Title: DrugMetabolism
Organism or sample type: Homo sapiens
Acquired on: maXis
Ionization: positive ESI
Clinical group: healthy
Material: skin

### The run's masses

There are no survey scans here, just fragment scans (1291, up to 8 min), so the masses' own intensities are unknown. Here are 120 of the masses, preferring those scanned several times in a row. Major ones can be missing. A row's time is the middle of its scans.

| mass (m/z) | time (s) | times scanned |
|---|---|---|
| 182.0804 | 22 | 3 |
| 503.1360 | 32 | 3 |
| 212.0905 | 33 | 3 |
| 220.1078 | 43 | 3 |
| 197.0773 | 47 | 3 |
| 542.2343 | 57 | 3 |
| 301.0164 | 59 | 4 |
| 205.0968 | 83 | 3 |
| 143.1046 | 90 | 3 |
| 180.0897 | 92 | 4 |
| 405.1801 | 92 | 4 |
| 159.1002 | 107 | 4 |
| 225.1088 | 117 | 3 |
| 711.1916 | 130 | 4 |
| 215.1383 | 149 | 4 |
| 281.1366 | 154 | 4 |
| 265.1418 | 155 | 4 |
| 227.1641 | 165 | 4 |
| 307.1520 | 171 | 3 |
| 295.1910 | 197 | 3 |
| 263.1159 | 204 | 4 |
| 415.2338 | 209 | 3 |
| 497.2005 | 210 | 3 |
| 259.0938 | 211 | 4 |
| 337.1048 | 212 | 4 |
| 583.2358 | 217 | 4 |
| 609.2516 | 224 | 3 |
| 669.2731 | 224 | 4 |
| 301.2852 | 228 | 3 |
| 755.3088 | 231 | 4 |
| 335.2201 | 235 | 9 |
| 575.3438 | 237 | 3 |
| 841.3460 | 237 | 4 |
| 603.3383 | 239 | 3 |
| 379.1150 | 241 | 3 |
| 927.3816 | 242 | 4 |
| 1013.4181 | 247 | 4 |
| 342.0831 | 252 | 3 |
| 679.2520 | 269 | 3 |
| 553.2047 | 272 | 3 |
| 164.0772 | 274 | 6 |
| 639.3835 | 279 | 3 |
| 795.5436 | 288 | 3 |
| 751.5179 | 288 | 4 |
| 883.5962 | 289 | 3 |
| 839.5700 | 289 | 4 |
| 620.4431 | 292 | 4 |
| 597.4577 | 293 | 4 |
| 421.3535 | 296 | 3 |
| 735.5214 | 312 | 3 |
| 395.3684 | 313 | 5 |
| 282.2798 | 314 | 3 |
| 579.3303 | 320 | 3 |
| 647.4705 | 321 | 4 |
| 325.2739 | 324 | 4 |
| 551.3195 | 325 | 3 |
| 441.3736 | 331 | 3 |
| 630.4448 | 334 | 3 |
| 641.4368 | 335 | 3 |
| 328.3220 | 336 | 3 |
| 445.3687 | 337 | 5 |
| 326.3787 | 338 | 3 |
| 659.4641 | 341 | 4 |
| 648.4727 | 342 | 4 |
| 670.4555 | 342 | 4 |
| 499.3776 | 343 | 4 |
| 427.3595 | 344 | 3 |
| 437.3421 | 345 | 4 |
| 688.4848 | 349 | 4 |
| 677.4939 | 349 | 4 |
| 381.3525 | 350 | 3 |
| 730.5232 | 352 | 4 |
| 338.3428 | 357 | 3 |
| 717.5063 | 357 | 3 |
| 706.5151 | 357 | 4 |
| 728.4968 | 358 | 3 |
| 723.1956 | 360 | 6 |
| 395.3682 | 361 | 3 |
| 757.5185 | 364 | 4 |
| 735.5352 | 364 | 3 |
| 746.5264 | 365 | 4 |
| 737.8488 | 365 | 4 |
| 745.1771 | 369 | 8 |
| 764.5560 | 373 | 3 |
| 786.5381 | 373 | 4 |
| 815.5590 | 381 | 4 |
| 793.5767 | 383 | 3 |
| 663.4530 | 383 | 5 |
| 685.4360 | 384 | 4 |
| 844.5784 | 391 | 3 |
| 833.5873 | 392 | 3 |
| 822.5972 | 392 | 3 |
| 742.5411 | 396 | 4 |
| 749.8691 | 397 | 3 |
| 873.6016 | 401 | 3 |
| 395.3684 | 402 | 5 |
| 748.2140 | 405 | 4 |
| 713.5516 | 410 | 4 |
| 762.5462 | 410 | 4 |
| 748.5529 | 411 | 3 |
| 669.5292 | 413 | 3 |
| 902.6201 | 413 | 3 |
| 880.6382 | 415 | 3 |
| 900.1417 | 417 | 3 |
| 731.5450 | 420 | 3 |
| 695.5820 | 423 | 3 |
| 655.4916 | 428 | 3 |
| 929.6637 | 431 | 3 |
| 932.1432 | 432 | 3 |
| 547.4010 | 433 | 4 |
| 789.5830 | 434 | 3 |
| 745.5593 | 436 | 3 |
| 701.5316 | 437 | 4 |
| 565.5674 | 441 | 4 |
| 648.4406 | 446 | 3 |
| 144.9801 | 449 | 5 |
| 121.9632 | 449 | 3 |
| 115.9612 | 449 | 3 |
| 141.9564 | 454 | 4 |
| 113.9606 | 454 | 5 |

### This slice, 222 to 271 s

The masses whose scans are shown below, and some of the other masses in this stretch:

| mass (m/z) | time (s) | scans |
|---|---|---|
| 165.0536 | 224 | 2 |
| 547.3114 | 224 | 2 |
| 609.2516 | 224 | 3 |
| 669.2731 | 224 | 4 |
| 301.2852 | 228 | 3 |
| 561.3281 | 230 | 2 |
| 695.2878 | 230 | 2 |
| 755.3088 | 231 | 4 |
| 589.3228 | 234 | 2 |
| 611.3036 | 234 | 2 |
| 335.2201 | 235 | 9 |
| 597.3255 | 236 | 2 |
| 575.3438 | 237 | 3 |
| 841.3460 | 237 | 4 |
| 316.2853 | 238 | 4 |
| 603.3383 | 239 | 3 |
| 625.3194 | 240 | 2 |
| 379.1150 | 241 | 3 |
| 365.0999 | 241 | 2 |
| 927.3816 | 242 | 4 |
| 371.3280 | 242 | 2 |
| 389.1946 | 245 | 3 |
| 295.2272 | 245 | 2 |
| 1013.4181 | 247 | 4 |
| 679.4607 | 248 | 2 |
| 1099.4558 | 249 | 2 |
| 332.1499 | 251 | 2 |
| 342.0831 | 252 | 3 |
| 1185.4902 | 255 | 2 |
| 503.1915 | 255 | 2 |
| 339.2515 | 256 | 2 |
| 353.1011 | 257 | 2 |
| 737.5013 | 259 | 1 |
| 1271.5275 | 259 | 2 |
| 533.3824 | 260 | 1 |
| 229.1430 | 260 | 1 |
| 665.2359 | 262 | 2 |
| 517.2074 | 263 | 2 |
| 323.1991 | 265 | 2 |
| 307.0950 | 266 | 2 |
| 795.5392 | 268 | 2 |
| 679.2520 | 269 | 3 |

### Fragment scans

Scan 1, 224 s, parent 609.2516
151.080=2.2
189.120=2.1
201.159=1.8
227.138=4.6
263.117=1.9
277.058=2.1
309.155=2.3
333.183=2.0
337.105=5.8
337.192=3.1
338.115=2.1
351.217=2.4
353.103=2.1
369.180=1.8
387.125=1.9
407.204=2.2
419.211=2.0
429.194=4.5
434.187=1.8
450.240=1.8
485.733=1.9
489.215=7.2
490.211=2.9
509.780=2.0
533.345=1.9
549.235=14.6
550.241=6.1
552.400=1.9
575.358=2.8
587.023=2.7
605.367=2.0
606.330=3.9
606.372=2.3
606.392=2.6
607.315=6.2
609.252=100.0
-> Tentative composition C28H42NaO13+. A better scan would help confirm this. Estimated probability 0.81.
Assigned peaks: m/z 227.138 C14H20NaO+; m/z 309.155 C13H25O8+; m/z 351.217 C20H31O5+; m/z 419.211 C16H35O12+ (loss of C12H7NaO); m/z 429.194 C17H33O12+ (loss of C11H9NaO); m/z 549.235 C28H37O11+; m/z 609.252 C28H42NaO13+ (precursor)

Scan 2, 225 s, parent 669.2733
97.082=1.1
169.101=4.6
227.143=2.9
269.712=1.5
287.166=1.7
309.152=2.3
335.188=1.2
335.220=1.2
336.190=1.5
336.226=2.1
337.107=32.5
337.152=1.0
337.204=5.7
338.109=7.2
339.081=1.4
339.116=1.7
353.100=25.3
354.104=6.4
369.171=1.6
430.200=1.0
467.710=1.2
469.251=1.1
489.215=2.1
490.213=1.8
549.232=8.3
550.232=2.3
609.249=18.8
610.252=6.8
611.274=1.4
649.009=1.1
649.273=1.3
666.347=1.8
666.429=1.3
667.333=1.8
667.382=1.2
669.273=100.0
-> Tentative composition C30H46NaO15+. Estimated probability 0.69.
Assigned peaks: m/z 169.101 C13H13+; m/z 227.143 C16H19O+; m/z 309.152 C13H25O8+; m/z 369.171 C15H29O10+; m/z 489.215 C19H37O14+ (loss of C11H9NaO); m/z 609.249 C28H42NaO13+ (loss of C2H4O2); m/z 669.273 C30H46NaO15+ (precursor)

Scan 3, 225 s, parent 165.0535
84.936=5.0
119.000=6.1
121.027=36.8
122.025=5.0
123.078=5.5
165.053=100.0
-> Tentative composition C9H9O3+. Estimated probability 0.54.
Assigned peaks: m/z 121.027 C7H5O2+ (loss of C2H4O); m/z 165.053 C9H9O3+ (precursor)

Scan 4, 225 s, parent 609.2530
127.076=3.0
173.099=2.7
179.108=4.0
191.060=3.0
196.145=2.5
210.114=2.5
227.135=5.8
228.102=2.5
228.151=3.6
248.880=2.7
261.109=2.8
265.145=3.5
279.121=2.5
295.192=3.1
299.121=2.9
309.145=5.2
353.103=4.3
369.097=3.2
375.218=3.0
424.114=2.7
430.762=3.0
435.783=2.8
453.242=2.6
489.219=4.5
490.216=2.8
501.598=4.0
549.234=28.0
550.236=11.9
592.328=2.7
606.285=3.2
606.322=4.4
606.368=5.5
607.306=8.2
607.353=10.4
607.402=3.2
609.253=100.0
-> Tentative composition C28H42NaO13+. A better scan would help confirm this. Estimated probability 0.80.
Assigned peaks: m/z 127.076 C7H11O2+; m/z 265.145 C15H21O4+; m/z 295.192 C17H27O4+; m/z 299.121 C16H20NaO4+; m/z 375.218 C22H31O5+; m/z 609.253 C28H42NaO13+ (precursor)

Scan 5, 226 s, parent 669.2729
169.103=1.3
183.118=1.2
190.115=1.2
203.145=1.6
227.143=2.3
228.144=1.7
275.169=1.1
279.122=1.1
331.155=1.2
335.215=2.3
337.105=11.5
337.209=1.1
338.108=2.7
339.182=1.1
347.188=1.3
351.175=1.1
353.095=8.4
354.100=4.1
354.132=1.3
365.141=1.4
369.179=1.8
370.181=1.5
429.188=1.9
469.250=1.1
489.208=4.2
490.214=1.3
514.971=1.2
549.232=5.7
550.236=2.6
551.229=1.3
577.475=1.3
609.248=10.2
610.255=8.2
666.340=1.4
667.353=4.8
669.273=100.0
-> Precursor loses C2H4O2 to 609.248, C6H12O6 to 489.208.

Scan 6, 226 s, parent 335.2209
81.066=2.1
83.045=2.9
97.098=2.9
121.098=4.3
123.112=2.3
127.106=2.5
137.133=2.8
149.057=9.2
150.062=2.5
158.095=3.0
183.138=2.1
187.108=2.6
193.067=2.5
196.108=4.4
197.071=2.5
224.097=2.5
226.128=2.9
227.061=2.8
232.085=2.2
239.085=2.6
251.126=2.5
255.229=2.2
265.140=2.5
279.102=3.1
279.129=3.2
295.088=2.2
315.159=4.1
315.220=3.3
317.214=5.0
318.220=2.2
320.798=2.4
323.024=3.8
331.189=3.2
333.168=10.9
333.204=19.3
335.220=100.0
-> Tentative composition C20H31O4+. A better scan would help confirm this.

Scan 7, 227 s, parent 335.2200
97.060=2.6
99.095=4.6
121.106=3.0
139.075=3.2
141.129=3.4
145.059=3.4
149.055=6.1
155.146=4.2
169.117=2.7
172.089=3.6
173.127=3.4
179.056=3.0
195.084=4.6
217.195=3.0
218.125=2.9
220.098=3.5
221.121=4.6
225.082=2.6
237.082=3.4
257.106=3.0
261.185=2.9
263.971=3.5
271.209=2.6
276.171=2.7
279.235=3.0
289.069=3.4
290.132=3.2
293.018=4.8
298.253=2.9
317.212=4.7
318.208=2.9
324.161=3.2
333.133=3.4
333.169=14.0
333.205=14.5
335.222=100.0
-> Tentative composition C20H31O4+. A better scan would help confirm this.

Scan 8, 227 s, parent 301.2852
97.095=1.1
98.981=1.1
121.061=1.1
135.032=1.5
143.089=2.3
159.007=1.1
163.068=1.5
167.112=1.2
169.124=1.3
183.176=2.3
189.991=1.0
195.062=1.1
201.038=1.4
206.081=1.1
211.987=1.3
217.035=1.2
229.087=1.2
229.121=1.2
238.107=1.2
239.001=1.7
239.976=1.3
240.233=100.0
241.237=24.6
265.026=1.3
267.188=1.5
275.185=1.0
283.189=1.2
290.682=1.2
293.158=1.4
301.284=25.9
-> C17H37N2O2+; most likely C17H36N2O2 as [M+H]+. No structure assigned. A better scan would help confirm this. Estimated probability 0.90.
Structure candidates for C17H36N2O2 [M+H]+, most likely first: lauramidopropyl dimethylamine oxide, CCCCCCCCCCCC(=O)NCCC[N+](C)(C)[O-] 45%; none of these 55%
Assigned peaks: m/z 240.233 C15H30NO+ (loss of C2H7NO); m/z 301.284 C17H37N2O2+ (precursor)

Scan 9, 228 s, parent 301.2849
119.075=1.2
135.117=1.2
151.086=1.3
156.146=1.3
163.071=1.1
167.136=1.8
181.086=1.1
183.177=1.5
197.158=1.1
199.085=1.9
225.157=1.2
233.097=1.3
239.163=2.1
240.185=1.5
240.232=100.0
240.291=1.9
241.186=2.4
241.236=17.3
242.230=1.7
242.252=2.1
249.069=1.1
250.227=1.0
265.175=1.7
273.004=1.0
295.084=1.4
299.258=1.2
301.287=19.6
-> C17H37N2O2+; most likely C17H36N2O2 as [M+H]+. No structure assigned. A better scan would help confirm this. Estimated probability 0.90.
Structure candidates for C17H36N2O2 [M+H]+, most likely first: lauramidopropyl dimethylamine oxide, CCCCCCCCCCCC(=O)NCCC[N+](C)(C)[O-] 45%; none of these 55%
Assigned peaks: m/z 240.232 C15H30NO+ (loss of C2H7NO); m/z 301.287 C17H37N2O2+ (precursor)

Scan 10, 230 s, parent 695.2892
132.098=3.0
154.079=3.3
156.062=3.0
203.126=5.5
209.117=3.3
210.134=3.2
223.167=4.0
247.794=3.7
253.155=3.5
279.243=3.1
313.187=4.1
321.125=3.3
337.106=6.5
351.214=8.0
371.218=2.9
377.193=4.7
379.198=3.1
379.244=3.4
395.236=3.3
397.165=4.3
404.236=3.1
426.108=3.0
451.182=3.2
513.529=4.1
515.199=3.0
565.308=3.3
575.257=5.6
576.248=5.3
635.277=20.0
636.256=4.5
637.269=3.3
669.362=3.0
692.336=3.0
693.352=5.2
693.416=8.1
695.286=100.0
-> Tentative composition C32H48NaO15+. A better scan would help confirm this. Estimated probability 0.81.
Assigned peaks: m/z 203.126 C10H19O4+; m/z 209.117 C12H17O3+; m/z 313.187 C13H29O8+; m/z 451.182 C19H31O12+; m/z 695.286 C32H48NaO15+ (precursor)

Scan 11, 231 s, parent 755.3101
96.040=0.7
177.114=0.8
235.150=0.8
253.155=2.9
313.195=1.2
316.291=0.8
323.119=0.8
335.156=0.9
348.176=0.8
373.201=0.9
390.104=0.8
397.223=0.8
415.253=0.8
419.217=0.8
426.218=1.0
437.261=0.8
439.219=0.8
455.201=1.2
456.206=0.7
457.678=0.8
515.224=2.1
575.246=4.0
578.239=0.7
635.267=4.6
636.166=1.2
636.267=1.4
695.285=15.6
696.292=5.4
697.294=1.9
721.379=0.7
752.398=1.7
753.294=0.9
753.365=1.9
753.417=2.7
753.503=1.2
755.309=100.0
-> Tentative composition C34H52NaO17+. Estimated probability 0.59.
Assigned peaks: m/z 235.150 C18H19+; m/z 397.223 C21H33O7+; m/z 415.253 C18H39O10+; m/z 419.217 C25H32NaO4+; m/z 437.261 C26H38NaO4+; m/z 439.219 C19H35O11+; m/z 455.201 C24H32NaO7+; m/z 575.246 C28H40NaO11+ (loss of C6H12O6); m/z 695.285 C32H48NaO15+ (loss of C2H4O2); m/z 755.309 C34H52NaO17+ (precursor)

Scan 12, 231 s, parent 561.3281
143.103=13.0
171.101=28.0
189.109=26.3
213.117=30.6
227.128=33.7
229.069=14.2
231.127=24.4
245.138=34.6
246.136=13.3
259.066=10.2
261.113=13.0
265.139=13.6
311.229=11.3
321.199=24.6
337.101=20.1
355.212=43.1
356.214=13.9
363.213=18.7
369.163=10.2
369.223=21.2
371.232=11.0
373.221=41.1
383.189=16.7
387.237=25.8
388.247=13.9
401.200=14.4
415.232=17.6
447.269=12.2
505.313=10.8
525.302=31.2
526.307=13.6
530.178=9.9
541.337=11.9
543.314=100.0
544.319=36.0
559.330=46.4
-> Tentative composition C28H49O11+.
Assigned peaks: m/z 171.101 C9H15O3+; m/z 189.109 C9H17O4+; m/z 227.128 C12H19O4+; m/z 229.069 C10H13O6+; m/z 245.138 C12H21O5+; m/z 259.066 C7H15O10+; m/z 261.113 C15H17O4+; m/z 265.139 C15H21O4+; m/z 355.212 C19H31O6+; m/z 369.223 C20H33O6+ (loss of C8H16O5); m/z 373.221 C19H33O7+ (loss of C9H16O4); m/z 383.189 C16H31O10+ (loss of C12H18O); m/z 387.237 C20H35O7+ (loss of C8H14O4); m/z 401.200 C16H33O11+ (loss of C12H16); m/z 415.232 C21H35O8+ (loss of C7H14O3); m/z 447.269 C26H39O6+; m/z 525.302 C28H45O9+ (loss of 2 H2O); m/z 543.314 C28H47O10+ (loss of H2O)

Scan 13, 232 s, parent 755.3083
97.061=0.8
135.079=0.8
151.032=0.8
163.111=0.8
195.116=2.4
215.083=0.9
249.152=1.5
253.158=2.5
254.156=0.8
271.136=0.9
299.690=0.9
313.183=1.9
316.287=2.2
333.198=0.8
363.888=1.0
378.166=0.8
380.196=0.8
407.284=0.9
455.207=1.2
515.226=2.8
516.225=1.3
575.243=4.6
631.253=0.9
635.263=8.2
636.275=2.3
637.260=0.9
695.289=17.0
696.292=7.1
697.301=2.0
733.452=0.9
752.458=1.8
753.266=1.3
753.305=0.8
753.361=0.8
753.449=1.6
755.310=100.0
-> Tentative composition C34H52NaO17+. Estimated probability 0.67.
Assigned peaks: m/z 97.061 C4H10NaO+; m/z 135.079 C9H11O+; m/z 163.111 C11H15O+; m/z 195.116 C15H15+; m/z 253.158 C18H21O+; m/z 271.136 C10H23O8+; m/z 313.183 C13H29O8+; m/z 575.243 C28H40NaO11+ (loss of C6H12O6); m/z 755.310 C34H52NaO17+ (precursor)

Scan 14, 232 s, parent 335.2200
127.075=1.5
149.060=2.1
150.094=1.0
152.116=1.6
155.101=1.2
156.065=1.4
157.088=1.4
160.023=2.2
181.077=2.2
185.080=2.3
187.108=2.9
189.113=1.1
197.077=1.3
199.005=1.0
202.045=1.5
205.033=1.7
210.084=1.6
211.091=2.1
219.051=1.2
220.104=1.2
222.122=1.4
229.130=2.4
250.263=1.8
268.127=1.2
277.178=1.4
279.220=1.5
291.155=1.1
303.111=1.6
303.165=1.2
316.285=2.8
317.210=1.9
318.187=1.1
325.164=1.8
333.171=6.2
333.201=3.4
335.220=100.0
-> Tentative composition C20H31O4+. A better scan would help confirm this.

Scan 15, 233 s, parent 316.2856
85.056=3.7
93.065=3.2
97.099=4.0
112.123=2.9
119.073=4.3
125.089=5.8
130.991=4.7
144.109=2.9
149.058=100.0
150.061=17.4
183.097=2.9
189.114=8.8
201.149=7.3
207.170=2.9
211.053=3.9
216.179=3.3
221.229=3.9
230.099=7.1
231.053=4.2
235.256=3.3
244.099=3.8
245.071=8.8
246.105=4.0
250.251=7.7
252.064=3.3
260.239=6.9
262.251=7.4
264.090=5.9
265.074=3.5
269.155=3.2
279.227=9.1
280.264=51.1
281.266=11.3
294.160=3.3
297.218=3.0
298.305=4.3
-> Tentative composition C18H38NO3+. Some main peaks are unassigned, so the spectrum may be mixed.

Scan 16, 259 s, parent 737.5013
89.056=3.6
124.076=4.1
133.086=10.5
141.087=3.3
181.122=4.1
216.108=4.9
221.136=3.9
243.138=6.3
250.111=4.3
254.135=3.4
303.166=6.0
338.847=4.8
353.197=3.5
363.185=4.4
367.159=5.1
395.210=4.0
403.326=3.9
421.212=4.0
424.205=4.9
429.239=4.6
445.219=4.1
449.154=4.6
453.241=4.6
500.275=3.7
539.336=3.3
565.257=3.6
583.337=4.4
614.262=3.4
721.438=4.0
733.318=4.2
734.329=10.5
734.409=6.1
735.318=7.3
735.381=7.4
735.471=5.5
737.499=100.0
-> Tentative composition C36H74NaO13+. Another ion of the same compound would help confirm this.

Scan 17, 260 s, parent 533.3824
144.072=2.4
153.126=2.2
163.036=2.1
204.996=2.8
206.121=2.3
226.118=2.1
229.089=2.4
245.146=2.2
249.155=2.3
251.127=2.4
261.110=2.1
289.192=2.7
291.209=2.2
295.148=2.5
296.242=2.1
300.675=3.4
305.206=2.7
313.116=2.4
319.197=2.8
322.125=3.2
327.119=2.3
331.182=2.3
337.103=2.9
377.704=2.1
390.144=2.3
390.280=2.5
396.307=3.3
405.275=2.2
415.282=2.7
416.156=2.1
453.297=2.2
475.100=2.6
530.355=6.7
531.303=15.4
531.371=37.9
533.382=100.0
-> Tentative composition C32H53O6+.

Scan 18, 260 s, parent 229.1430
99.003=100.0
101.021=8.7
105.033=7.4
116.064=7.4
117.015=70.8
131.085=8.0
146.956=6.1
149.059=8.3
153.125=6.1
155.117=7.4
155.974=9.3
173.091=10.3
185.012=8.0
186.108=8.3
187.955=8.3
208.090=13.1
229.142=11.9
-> Composition C12H21O4+; not identified further. A better scan would help confirm this. Some main peaks are unassigned, so the spectrum may be mixed.

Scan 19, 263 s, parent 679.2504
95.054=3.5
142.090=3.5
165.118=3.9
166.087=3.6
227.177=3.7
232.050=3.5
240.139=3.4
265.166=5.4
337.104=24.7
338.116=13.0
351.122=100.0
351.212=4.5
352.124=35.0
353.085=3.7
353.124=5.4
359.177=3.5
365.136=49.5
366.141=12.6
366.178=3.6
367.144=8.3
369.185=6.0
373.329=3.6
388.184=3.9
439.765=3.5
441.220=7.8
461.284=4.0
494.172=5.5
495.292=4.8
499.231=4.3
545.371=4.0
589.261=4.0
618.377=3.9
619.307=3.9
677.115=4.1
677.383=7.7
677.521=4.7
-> Tentative composition C38H40NaO10+. Estimated probability 0.60.
Assigned peaks: m/z 265.166 C12H25O6+; m/z 353.124 C17H21O8+; m/z 495.292 C34H39O3+ (loss of C4HNaO7)

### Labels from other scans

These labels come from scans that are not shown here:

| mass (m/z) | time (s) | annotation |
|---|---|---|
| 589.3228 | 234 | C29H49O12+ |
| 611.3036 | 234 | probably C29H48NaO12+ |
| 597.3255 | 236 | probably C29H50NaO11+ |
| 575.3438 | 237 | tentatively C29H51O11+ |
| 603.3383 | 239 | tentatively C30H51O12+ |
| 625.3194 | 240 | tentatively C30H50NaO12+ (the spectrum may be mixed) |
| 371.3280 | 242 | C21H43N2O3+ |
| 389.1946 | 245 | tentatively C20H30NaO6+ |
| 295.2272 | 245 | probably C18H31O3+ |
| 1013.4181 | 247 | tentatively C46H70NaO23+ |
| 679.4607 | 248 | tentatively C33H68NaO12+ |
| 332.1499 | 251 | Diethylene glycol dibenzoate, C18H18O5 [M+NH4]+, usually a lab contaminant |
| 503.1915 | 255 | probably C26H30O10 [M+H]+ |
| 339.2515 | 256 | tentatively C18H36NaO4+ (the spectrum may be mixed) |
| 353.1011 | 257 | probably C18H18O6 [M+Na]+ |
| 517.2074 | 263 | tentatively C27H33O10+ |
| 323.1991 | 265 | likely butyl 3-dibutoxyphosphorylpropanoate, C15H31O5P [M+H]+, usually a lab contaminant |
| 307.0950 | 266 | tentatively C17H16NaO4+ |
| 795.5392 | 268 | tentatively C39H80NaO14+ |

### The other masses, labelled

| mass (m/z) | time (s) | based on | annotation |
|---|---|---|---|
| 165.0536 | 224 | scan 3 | tentatively C9H9O3+ |
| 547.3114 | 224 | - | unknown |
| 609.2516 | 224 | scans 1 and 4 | tentatively C28H42NaO13+ |
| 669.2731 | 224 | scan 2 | tentatively C30H46NaO15+ |
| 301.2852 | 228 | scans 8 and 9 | probably C17H36N2O2 [M+H]+ |
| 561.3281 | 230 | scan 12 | tentatively C28H49O11+ |
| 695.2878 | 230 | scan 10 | tentatively C32H48NaO15+ |
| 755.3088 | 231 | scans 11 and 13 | tentatively C34H52NaO17+ |
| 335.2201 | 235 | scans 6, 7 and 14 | tentatively C20H31O4+ |
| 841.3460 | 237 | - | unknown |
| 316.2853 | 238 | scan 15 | tentatively C18H38NO3+ (the spectrum may be mixed) |
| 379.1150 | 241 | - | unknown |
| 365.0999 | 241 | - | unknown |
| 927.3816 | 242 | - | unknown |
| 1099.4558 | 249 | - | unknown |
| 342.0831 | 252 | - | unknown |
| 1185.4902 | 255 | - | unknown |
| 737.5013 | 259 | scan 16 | tentatively C36H74NaO13+ |
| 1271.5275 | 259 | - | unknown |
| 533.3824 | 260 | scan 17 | tentatively C32H53O6+ |
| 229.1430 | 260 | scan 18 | probably C12H21O4+ (the spectrum may be mixed) |
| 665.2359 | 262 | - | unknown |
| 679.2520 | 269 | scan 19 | tentatively C38H40NaO10+ |